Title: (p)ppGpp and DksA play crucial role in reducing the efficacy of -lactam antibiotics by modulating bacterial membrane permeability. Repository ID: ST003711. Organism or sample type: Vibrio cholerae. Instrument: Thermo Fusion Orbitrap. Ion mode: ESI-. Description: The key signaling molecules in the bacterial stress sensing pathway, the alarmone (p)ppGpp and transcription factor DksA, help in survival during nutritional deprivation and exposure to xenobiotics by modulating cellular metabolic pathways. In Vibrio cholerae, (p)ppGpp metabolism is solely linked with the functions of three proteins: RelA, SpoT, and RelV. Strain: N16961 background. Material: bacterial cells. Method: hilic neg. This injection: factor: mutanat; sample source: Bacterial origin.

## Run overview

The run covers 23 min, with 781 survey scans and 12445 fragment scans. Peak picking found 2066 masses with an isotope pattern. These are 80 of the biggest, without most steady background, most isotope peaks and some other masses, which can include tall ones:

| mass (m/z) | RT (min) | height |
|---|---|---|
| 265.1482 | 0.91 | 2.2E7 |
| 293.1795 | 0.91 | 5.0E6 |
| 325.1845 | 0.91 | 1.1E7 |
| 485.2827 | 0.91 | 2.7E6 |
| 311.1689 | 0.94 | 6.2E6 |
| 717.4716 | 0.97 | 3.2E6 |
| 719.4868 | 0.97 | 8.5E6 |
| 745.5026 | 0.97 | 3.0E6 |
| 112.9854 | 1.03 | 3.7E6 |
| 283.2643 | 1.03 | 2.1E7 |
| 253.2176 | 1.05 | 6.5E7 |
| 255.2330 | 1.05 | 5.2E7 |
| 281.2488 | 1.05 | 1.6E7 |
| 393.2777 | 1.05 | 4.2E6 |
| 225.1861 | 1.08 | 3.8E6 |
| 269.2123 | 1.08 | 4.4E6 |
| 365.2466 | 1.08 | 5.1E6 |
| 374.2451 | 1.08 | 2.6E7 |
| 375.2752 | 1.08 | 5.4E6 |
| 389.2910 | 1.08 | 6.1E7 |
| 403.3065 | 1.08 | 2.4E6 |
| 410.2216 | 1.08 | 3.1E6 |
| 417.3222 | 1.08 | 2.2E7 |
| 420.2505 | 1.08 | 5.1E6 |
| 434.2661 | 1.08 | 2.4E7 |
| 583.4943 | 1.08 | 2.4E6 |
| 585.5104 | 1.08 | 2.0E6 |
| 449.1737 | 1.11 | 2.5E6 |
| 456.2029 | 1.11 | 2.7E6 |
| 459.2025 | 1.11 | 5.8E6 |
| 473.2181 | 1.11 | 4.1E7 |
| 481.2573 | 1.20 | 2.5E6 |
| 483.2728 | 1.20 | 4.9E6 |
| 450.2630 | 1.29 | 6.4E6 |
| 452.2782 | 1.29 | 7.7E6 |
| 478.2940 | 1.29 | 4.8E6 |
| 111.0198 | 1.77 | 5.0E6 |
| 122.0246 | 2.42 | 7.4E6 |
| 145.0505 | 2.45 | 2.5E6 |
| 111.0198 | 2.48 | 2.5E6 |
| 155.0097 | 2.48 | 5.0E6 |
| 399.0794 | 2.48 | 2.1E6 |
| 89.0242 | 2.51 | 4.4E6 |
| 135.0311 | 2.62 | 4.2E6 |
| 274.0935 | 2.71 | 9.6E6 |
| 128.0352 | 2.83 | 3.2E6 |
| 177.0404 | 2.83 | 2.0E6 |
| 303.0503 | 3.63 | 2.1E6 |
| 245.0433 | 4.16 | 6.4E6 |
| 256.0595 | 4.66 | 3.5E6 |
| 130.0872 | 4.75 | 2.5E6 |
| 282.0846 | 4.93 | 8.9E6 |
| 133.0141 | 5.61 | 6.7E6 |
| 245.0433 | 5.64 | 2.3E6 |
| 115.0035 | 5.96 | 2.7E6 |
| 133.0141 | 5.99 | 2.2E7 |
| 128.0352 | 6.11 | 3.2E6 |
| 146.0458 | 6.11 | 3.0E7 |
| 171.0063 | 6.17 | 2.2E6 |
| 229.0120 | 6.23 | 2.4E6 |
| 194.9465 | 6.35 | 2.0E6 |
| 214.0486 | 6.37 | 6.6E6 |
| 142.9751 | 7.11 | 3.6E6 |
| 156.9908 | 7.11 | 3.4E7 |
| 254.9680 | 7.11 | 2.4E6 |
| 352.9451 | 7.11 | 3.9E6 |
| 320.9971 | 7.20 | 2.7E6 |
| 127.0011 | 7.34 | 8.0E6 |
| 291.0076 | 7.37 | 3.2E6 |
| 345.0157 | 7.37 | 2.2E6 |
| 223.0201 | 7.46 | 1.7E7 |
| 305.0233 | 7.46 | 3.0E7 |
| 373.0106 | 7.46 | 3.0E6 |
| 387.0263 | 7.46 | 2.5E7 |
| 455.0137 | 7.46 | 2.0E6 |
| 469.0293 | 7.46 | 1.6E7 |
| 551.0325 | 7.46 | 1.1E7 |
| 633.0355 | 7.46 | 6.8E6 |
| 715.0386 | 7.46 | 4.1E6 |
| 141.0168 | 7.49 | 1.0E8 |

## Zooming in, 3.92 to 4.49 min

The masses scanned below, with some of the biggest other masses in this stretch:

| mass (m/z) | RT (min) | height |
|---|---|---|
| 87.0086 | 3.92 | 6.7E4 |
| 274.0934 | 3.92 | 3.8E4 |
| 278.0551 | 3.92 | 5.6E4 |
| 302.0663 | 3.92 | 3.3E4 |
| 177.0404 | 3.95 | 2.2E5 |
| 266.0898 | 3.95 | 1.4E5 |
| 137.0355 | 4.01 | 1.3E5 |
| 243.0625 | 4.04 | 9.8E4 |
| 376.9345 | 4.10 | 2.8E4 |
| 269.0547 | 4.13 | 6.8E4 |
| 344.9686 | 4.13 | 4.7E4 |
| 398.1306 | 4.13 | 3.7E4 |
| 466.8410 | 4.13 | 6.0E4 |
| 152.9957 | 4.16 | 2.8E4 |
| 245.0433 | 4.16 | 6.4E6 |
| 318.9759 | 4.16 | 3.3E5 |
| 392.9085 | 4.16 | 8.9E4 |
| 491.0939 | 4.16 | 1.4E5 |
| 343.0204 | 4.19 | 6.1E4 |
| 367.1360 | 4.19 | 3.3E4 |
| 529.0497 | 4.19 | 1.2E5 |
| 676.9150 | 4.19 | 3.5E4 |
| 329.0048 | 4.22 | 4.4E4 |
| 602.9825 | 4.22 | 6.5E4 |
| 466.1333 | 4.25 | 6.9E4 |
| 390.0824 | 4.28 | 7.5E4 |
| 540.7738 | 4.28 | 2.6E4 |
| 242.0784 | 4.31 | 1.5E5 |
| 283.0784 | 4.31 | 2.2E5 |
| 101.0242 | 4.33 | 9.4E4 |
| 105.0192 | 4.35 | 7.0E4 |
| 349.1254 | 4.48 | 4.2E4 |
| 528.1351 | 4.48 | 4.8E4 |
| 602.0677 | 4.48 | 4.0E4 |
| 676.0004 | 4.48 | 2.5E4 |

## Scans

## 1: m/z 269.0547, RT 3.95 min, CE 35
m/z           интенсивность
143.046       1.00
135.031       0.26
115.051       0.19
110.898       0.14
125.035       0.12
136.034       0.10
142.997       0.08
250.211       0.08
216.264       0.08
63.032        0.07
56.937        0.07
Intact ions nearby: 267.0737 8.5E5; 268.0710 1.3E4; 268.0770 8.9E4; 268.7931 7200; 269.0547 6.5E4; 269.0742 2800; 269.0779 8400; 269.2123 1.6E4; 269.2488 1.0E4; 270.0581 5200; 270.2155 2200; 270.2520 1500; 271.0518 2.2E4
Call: The ion is C8H14ClN2O6-. This ion alone may not settle the call.
Peaks: 115.051 C4H7N2O2-; 125.035 C5H5N2O2-; 143.046 C5H7N2O3-

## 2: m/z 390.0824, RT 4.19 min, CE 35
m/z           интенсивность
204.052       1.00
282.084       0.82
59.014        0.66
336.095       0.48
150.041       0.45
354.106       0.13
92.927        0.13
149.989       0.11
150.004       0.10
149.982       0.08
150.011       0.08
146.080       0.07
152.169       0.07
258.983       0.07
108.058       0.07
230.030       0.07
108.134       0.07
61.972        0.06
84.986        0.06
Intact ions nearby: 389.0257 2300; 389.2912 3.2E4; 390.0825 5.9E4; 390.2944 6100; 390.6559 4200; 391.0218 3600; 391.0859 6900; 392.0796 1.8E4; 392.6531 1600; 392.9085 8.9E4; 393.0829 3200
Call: Likely formula C13H17N5O7 ([M+Cl]-, ion C13H17ClN5O7-). Likely class: Purine nucleosides. This ion alone may not settle the call.
Peaks: 59.014 C2H3O2-; 84.986 C4H2Cl-; 108.058 C4H11ClN-; 150.004 C3H4NO6-; 150.011 C8H5ClN-; 150.041 C5H4N5O-; 204.052 C8H6N5O2-; 282.084 C10H12N5O5-; 336.095 C13H14N5O6-

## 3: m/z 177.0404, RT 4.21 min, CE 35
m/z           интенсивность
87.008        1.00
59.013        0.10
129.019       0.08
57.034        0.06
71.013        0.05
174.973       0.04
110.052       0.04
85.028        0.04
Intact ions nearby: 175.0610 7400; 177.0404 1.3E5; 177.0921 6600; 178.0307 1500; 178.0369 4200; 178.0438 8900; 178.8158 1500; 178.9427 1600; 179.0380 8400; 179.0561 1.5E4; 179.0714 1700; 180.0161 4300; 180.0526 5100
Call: [M-H]-, C6H10O6, O=C(O)C(=O)CC(O)C(O)CO, 2-keto-3-deoxy-d-gluconic acid [level 2].
Peaks: 57.034 C3H5O-; 59.013 C2H3O2- acetate or sugar cross-ring ion; 71.013 C3H3O2-; 85.028 C4H5O2- (C2H4O4 lost); 87.008 C3H3O3- (C3H6O3 lost); 129.019 C5H5O4- (CH4O2 lost)

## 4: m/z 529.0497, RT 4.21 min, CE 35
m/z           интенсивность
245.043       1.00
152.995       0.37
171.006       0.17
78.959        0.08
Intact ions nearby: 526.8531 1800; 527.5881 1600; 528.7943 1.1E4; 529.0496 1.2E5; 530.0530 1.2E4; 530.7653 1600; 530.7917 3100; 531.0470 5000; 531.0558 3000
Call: Candidate ion formulas, none certain: C19H18N2O14P- 0.10. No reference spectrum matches.

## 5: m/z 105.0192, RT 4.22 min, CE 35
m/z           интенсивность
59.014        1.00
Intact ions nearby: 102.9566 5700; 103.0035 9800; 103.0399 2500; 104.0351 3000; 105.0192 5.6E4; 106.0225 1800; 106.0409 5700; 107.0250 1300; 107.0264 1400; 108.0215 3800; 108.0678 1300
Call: The ion is C3H5O4-.
Peaks: 59.014 C2H3O2- (CH2O2 lost)

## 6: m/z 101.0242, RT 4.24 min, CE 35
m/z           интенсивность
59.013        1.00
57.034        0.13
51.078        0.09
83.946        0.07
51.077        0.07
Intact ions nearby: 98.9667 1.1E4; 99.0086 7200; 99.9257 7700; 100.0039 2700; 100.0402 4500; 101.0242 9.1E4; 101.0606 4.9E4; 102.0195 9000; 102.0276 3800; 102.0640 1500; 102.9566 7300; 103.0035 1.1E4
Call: Likely formula C4H6O3 ([M-H]-, ion C4H5O3-).
Peaks: 57.034 C3H5O- (CO2 lost); 59.013 C2H3O2- (C2H2O lost)
Structure candidates for C4H6O3 [M-H]-, most likely first: 21% 3-hydroxybut-3-enoic Acid, C=C(O)CC(=O)O; 11% Acetic anhydride, CC(=O)OC(C)=O; 4% 4-hydroxy-4-methyloxetan-2-one, CC1(O)CC(=O)O1; 64% something else

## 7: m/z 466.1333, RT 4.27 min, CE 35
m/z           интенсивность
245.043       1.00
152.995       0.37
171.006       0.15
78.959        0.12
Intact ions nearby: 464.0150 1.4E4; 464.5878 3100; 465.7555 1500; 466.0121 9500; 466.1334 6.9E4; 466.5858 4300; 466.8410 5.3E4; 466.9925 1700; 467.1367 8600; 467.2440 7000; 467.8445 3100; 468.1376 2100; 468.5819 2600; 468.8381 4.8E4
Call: Candidate ion formulas, none certain: C14H29NO14P- 0.89. If C14H29NO14P-: fragments: 245.043 C6H14O8P-, 171.006 C3H8O6P-, 152.995 C3H6O5P-, 78.959 O3P-. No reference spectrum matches.

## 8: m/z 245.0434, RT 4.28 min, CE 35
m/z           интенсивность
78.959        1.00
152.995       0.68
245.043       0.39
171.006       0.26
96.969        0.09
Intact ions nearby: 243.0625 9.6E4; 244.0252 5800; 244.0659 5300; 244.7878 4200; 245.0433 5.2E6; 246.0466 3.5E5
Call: The ion is C6H14O8P-.
Peaks: 78.959 O3P-; 96.969 H2O4P-; 152.995 C3H6O5P- (C3H8O3 lost); 171.006 C3H8O6P- (C3H6O2 lost); 245.043 C6H14O8P- precursor

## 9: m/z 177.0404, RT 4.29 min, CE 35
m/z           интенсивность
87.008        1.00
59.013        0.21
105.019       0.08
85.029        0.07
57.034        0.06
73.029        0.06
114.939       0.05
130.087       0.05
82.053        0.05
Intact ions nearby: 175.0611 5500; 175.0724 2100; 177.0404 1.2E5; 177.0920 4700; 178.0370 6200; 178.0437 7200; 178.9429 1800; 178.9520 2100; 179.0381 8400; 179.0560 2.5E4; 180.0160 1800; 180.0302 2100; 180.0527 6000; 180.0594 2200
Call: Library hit: 2-keto-3-deoxy-d-gluconic acid; C6H10O6; [M-H]-; O=C(O)C(=O)CC(O)C(O)CO.
Peaks: 57.034 C3H5O-; 59.013 C2H3O2- acetate or sugar cross-ring ion; 73.029 C3H5O2-; 85.029 C4H5O2- (C2H4O4 lost); 87.008 C3H3O3- (C3H6O3 lost)

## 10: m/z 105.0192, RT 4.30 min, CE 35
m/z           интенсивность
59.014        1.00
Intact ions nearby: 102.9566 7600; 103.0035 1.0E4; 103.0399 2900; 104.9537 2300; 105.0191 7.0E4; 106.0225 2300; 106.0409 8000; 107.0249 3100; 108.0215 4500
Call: The ion is C3H5O4-.
Peaks: 59.014 C2H3O2- (CH2O2 lost)

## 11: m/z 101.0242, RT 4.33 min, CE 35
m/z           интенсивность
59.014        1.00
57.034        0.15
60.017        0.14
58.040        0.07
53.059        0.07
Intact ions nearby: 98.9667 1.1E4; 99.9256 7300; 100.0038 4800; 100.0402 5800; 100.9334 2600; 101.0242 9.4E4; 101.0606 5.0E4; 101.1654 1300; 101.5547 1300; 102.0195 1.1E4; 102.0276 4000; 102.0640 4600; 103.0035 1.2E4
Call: Likely formula C4H6O3 ([M-H]-, ion C4H5O3-).
Peaks: 57.034 C3H5O- (CO2 lost); 59.014 C2H3O2- (C2H2O lost)
Structure candidates for C4H6O3 [M-H]-, most likely first: 10% 3-hydroxybut-3-enoic Acid, C=C(O)CC(=O)O; 4% Acetic anhydride, CC(=O)OC(C)=O; 86% something else

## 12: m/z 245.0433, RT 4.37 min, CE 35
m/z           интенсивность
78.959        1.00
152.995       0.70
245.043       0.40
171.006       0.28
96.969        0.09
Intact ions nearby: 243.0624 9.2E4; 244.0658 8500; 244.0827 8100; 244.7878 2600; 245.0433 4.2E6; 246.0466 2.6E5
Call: The ion is C6H14O8P-.
Peaks: 78.959 O3P-; 96.969 H2O4P-; 152.995 C3H6O5P- (C3H8O3 lost); 171.006 C3H8O6P- (C3H6O2 lost); 245.043 C6H14O8P- precursor

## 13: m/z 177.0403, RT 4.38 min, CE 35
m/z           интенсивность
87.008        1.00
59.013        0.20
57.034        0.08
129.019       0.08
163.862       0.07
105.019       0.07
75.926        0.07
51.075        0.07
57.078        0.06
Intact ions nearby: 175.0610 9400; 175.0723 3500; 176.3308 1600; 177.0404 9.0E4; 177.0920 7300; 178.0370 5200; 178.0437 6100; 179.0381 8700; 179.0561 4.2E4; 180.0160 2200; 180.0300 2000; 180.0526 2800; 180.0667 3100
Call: The ion is C6H9O6-.
Peaks: 57.034 C3H5O-; 59.013 C2H3O2-; 87.008 C3H3O3- (C3H6O3 lost); 105.019 C3H5O4- (C3H4O2 lost); 129.019 C5H5O4- (CH4O2 lost)

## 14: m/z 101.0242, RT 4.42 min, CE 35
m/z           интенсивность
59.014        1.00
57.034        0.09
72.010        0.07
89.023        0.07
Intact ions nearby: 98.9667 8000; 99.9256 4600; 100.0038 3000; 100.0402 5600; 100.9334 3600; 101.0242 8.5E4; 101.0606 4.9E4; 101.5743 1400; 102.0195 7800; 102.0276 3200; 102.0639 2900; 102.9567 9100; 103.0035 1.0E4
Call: The ion is C4H5O3-.
Peaks: 57.034 C3H5O- (CO2 lost); 59.014 C2H3O2- (C2H2O lost)

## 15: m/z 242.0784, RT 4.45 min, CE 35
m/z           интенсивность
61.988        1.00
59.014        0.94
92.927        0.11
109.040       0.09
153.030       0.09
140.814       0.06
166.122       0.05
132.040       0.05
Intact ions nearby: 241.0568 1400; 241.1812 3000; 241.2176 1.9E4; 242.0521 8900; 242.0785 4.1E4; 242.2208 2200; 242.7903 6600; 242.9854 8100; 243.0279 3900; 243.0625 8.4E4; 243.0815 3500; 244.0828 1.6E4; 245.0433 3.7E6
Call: The ion is C9H12N3O5-.
Peaks: 59.014 C2H3O2-; 109.040 C5H5N2O-; 153.030 C6H5N2O3- (C3H7NO2 lost)

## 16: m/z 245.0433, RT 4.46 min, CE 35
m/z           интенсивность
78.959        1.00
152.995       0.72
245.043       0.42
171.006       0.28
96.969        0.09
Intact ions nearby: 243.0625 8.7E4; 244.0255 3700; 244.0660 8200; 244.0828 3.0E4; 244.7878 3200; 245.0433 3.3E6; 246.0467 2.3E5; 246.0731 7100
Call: The ion is C6H14O8P-.
Peaks: 78.959 O3P-; 96.969 H2O4P-; 152.995 C3H6O5P- (C3H8O3 lost); 171.006 C3H8O6P- (C3H6O2 lost); 245.043 C6H14O8P- precursor

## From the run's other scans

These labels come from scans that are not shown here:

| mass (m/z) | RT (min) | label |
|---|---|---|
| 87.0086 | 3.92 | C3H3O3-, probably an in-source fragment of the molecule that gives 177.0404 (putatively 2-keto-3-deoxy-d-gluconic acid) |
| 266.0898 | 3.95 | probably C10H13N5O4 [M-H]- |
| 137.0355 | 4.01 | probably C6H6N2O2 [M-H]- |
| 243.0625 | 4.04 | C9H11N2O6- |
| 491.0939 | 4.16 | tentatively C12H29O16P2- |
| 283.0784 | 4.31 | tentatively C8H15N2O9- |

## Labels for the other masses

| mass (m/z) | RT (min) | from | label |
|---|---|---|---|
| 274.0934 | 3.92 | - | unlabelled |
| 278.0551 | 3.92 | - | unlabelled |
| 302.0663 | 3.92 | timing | probably [M+Cl]- of the molecule that gives 266.0898 (C10H13N5O4) |
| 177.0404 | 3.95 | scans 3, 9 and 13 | putatively 2-keto-3-deoxy-d-gluconic acid, C6H10O6 [M-H]- |
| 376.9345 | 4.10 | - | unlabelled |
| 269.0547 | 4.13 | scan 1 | probably C8H14ClN2O6- |
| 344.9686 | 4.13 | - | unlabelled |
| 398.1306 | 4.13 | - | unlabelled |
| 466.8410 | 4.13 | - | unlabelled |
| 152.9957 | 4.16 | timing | probably an in-source fragment of the molecule that gives 245.0433 (C6H14O8P-) |
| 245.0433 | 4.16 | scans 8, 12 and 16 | C6H14O8P- |
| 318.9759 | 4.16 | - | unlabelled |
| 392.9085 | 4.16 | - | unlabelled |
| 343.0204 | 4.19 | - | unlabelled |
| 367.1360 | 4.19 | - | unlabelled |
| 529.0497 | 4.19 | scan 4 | unlabelled |
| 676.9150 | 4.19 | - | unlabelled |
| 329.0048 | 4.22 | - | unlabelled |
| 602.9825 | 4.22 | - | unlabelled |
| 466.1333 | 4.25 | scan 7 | unlabelled |
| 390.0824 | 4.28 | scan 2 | probably C13H17N5O7 [M+Cl]- |
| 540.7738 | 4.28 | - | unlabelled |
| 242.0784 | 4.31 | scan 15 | C9H12N3O5- |
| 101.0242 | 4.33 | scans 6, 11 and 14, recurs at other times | probably C4H6O3 [M-H]- (perhaps background, or a peak's tail) |
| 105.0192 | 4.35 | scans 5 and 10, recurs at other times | C3H5O4- (perhaps background, or a peak's tail) |
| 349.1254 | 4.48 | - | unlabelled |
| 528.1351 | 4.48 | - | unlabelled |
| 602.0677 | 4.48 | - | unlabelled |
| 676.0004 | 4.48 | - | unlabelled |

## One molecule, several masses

- At 3.95 min, 2 masses probably come from one molecule, putatively 2-keto-3-deoxy-d-gluconic acid (C6H10O6): 177.0404 [M-H]- and 87.0086 fragment.
- At 3.95 min, 2 masses probably come from one molecule, C10H13N5O4: 266.0898 [M-H]- and 302.0663 [M+Cl]-.